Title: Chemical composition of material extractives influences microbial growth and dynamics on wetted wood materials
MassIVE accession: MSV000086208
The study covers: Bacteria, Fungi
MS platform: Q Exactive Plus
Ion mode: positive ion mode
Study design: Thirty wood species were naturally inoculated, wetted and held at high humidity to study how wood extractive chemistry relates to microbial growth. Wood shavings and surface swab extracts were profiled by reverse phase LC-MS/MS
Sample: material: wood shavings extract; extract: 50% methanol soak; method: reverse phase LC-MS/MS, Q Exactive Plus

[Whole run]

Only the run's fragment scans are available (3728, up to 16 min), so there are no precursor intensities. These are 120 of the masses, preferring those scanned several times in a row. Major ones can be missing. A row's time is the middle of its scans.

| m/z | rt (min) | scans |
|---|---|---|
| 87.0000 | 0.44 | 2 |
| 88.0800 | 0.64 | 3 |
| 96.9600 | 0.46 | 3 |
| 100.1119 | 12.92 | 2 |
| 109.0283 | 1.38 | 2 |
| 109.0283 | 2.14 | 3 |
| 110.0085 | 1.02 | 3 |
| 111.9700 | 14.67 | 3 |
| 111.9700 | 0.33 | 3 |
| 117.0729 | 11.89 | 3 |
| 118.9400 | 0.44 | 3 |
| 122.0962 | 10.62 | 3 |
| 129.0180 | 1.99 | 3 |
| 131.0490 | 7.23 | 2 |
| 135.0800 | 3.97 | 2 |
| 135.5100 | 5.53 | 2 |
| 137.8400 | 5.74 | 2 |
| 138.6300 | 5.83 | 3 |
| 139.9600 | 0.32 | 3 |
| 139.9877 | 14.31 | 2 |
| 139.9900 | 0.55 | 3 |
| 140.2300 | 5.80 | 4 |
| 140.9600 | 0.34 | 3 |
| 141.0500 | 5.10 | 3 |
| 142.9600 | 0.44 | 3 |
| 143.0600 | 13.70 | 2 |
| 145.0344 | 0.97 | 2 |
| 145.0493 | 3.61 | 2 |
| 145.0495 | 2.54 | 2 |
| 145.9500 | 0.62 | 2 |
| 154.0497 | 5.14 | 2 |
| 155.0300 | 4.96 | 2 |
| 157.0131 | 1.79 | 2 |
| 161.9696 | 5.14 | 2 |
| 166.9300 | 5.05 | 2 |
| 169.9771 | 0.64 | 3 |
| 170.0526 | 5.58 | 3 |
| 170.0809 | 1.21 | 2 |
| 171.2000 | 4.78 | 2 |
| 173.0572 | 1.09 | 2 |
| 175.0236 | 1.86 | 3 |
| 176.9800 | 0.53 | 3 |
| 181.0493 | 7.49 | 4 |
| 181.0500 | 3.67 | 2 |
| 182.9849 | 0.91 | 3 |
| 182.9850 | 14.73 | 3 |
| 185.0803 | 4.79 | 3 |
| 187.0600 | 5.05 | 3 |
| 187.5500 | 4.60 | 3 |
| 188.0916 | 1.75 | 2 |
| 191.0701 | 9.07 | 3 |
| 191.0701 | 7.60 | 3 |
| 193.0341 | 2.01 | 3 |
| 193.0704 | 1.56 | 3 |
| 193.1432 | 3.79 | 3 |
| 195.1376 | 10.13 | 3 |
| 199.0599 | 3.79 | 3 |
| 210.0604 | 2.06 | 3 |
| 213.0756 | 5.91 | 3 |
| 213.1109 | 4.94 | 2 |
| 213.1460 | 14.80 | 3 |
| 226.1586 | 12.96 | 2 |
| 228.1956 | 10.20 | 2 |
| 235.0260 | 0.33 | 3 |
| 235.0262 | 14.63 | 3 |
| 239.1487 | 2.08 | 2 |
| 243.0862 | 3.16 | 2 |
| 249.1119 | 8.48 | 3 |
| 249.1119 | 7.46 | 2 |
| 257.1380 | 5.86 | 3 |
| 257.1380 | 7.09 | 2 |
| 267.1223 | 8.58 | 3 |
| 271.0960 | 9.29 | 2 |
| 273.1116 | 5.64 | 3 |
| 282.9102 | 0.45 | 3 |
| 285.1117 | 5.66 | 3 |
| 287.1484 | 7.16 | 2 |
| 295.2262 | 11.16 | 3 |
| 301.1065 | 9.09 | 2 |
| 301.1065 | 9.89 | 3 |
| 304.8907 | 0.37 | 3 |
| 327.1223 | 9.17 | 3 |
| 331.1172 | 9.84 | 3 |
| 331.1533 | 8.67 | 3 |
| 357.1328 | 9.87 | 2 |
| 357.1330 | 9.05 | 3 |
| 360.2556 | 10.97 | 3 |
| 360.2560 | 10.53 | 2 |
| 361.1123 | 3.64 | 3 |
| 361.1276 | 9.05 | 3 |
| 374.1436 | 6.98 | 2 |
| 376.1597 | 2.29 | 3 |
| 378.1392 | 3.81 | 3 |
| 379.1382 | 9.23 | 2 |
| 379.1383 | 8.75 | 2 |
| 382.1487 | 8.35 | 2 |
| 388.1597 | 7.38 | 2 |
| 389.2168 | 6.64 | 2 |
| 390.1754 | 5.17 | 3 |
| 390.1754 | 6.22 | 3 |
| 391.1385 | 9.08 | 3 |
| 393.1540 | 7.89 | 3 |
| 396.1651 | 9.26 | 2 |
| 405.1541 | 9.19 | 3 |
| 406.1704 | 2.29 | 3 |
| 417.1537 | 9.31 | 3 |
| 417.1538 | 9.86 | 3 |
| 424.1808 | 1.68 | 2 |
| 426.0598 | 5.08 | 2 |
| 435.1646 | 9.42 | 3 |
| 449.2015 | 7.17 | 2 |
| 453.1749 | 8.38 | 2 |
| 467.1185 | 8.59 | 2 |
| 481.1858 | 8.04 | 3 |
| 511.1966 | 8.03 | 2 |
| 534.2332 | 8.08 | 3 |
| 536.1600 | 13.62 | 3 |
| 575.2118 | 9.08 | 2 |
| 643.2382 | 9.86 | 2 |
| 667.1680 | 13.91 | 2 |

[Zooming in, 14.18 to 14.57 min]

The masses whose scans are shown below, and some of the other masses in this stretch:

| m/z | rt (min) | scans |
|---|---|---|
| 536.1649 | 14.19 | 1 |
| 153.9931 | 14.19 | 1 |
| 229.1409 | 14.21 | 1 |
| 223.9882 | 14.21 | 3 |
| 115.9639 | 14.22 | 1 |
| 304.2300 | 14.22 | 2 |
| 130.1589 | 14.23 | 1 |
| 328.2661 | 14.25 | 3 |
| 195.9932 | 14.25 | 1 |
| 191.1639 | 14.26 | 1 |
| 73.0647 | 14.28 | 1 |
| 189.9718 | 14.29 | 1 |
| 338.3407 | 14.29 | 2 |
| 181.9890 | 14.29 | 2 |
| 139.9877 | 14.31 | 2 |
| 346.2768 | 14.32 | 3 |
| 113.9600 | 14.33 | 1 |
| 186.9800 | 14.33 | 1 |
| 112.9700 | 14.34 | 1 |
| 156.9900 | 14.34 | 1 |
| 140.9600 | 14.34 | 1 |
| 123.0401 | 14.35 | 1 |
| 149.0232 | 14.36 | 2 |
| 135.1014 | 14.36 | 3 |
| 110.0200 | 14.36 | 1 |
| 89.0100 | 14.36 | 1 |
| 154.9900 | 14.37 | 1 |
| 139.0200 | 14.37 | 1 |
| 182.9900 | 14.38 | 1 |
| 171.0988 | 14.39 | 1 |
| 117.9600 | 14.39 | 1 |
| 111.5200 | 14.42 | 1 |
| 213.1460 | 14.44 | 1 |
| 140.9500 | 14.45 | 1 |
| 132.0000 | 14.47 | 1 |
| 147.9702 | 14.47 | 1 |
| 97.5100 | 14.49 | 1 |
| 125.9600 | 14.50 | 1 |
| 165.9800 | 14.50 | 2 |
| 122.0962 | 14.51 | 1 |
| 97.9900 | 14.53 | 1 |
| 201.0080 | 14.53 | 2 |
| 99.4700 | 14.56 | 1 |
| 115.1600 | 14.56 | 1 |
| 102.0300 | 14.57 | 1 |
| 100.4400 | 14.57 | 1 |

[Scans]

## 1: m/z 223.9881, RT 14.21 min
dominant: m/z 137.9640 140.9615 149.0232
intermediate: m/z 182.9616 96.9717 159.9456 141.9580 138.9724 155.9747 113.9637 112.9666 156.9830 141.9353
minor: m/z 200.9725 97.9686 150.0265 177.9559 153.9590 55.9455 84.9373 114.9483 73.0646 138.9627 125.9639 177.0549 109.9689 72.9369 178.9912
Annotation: Likely inorganic or metal-containing ion. Confidence 0.80.

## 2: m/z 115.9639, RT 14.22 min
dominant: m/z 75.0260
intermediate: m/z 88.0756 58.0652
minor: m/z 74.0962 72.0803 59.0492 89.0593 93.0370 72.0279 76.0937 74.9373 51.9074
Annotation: No formula scored well. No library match.

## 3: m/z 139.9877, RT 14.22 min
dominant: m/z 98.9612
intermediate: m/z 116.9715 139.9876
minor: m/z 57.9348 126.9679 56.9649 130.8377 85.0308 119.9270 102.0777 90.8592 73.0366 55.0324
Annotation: Likely inorganic or metal-containing ion. Confidence 0.80.

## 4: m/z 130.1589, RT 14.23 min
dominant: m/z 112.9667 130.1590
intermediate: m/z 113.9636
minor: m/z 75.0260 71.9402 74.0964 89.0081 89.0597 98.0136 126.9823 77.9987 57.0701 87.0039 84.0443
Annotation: Ion formula C8H20N+; adduct and structure open. A better scan would help confirm this. Some main peaks are unassigned, so the spectrum may be mixed.

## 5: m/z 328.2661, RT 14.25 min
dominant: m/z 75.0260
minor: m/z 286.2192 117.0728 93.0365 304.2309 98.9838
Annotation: Precursor loses C3H6 to 286.2192. Candidate ion formulas, none certain: C19H38NOS+, score 0.63. If right, neutral C19H37NOS, [M+H]+. Assuming C19H38NOS+: assigned ions: 286.2192 C16H32NOS+, 117.0728 C6H13S+, 93.0365 C3H9OS+, 75.0260 C3H7S+. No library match.

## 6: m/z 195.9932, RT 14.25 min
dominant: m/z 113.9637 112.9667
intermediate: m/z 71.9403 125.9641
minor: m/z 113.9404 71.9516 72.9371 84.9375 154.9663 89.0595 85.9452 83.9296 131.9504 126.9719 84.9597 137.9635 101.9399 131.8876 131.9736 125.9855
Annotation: Likely inorganic or metal-containing ion. Confidence 0.80.

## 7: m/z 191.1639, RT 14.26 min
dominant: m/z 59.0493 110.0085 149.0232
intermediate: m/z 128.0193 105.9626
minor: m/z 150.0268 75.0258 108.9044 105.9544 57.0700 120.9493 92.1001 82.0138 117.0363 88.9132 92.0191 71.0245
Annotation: Likely formula C10H22O3 ([M+H]+, ion C10H23O3+). Some main peaks are unassigned, so the spectrum may be mixed.

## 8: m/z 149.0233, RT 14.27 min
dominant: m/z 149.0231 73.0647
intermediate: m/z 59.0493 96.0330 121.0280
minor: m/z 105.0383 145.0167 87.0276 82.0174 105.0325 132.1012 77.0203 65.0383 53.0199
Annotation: Ion formula C8H5O3+; adduct and structure open. A better scan would help confirm this.

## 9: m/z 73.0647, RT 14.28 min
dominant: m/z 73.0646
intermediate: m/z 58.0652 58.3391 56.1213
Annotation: Ion formula C4H9O+; adduct and structure open. A better scan would help confirm this.

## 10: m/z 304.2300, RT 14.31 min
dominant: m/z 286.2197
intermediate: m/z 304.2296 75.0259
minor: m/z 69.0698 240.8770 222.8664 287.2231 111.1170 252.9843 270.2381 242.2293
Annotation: Precursor loses H2O to 286.2197. Low-mass fragments fit 111.1170 C8H15+, 69.0698 C5H9+. Candidate ion formulas, none certain: C16H34NO2S+, score 0.31. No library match.

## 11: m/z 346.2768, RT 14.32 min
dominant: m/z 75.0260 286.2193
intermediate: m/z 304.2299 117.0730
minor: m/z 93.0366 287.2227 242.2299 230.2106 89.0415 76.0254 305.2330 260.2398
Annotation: Precursor loses C3H6 to 304.2299. Candidate ion formulas, none certain: C19H40NO2S+, score 0.73. If right, neutral C19H39NO2S, [M+H]+. Assuming C19H40NO2S+: assigned ions: 304.2299 C16H34NO2S+, 286.2193 C16H32NOS+, 117.0730 C6H13S+, 93.0366 C3H9OS+, 75.0260 C3H7S+. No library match.

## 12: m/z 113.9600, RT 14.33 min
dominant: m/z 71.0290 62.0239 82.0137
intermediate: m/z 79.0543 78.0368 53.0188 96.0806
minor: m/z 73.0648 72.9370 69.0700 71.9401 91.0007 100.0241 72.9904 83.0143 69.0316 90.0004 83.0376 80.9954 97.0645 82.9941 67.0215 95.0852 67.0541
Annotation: No formula scored well. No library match.

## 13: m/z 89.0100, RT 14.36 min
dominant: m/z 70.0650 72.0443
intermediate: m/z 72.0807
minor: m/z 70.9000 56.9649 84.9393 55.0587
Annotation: No formula scored well. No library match.

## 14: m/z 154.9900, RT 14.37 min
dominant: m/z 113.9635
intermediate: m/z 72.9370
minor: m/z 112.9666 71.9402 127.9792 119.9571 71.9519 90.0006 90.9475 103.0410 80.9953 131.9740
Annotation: Likely inorganic or metal-containing ion. Confidence 0.80.

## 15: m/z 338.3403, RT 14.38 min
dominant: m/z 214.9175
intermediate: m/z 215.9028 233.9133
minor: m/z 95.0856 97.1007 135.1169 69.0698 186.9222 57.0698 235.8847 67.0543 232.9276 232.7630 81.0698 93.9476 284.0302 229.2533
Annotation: Ion formula C22H44NO+; adduct and structure open. A better scan would help confirm this. Some main peaks are unassigned, so the spectrum may be mixed.

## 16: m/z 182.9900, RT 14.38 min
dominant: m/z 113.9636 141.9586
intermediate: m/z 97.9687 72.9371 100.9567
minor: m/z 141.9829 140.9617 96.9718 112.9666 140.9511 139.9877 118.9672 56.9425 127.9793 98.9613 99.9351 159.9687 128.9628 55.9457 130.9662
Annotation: Likely inorganic or metal-containing ion. Confidence 0.80.

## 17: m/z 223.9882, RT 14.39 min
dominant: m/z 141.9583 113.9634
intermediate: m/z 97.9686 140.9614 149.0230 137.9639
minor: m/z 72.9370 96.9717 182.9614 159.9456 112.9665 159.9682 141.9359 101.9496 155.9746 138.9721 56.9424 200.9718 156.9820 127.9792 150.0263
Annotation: Likely inorganic or metal-containing ion. Confidence 0.80.

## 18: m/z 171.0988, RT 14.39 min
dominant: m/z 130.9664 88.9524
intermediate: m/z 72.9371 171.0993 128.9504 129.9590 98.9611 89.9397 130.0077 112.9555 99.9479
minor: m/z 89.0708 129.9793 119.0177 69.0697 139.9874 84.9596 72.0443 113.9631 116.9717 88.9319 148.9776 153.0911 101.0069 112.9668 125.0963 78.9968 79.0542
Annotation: Tentative composition C7H16NaO3+. Another ion of the same compound would help confirm this. Some main peaks are unassigned, so the spectrum may be mixed.

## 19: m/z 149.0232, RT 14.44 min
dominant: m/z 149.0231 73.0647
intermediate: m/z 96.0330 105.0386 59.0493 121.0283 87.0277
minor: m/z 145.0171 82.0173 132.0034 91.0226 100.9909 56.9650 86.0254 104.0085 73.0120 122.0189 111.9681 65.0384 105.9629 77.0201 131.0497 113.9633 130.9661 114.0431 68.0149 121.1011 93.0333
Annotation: Tentative composition C8H5O3+. A better scan would help confirm this. Some main peaks are unassigned, so the spectrum may be mixed.

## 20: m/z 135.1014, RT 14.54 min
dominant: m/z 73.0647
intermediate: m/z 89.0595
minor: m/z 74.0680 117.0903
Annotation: Likely 2-(2-Ethoxyethoxy)ethanol, CCOCCOCCO (C6H14O3, [M+H]+). Confidence 0.80. Class: Organooxygen compounds.
Peak assignments:
89.0595 = C4H9O2+ loss of C2H6O
73.0647 = C4H9O+ loss of C2H6O2
Chance of each structure for C6H14O3 [M+H]+:
2-(2-Ethoxyethoxy)ethanol, CCOCCOCCO 0.80
not listed 0.20

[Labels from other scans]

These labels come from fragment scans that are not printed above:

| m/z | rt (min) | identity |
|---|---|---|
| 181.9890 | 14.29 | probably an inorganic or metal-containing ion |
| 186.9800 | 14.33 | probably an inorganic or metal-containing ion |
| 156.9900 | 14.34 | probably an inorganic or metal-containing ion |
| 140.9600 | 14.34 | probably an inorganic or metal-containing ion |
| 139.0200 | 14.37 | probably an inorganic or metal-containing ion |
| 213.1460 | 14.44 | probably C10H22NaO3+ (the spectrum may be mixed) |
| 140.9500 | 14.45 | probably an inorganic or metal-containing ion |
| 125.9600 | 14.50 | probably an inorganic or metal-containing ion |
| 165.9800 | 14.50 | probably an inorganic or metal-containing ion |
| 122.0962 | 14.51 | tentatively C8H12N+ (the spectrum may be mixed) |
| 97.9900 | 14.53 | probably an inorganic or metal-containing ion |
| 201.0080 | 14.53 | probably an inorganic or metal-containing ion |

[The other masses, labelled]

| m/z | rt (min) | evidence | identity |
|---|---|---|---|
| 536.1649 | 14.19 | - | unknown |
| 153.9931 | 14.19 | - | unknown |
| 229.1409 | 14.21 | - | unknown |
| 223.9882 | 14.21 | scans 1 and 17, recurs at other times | probably an inorganic or metal-containing ion (perhaps background, or a peak's tail) |
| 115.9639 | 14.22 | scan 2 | unknown |
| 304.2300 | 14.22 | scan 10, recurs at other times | unknown (perhaps background, or a peak's tail) |
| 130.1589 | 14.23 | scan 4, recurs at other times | probably C8H20N+ (the spectrum may be mixed) (perhaps background, or a peak's tail) |
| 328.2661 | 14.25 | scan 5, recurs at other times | unknown (perhaps background, or a peak's tail) |
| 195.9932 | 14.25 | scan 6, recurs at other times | probably an inorganic or metal-containing ion (perhaps background, or a peak's tail) |
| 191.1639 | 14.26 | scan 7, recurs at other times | probably C10H22O3 [M+H]+ (the spectrum may be mixed) (perhaps background, or a peak's tail) |
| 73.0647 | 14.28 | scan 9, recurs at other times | probably C4H9O+ (perhaps background, or a peak's tail) |
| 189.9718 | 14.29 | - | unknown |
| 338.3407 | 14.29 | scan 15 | probably C22H44NO+ (the spectrum may be mixed) |
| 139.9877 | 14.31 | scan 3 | probably an inorganic or metal-containing ion |
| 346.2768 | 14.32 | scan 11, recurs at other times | unknown (perhaps background, or a peak's tail) |
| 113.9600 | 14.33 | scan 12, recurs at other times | unknown (perhaps background, or a peak's tail) |
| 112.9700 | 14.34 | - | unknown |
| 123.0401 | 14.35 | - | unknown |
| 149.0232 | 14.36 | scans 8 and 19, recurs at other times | probably C8H5O3+ (perhaps background, or a peak's tail) |
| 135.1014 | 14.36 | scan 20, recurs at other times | likely 2-(2-Ethoxyethoxy)ethanol, C6H14O3 [M+H]+, usually a lab contaminant (perhaps background, or a peak's tail) |
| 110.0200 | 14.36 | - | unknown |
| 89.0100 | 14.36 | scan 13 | unknown |
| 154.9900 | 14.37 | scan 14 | probably an inorganic or metal-containing ion |
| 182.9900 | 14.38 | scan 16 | probably an inorganic or metal-containing ion |
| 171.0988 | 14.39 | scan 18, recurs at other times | tentatively C7H16NaO3+ (the spectrum may be mixed) (perhaps background, or a peak's tail) |
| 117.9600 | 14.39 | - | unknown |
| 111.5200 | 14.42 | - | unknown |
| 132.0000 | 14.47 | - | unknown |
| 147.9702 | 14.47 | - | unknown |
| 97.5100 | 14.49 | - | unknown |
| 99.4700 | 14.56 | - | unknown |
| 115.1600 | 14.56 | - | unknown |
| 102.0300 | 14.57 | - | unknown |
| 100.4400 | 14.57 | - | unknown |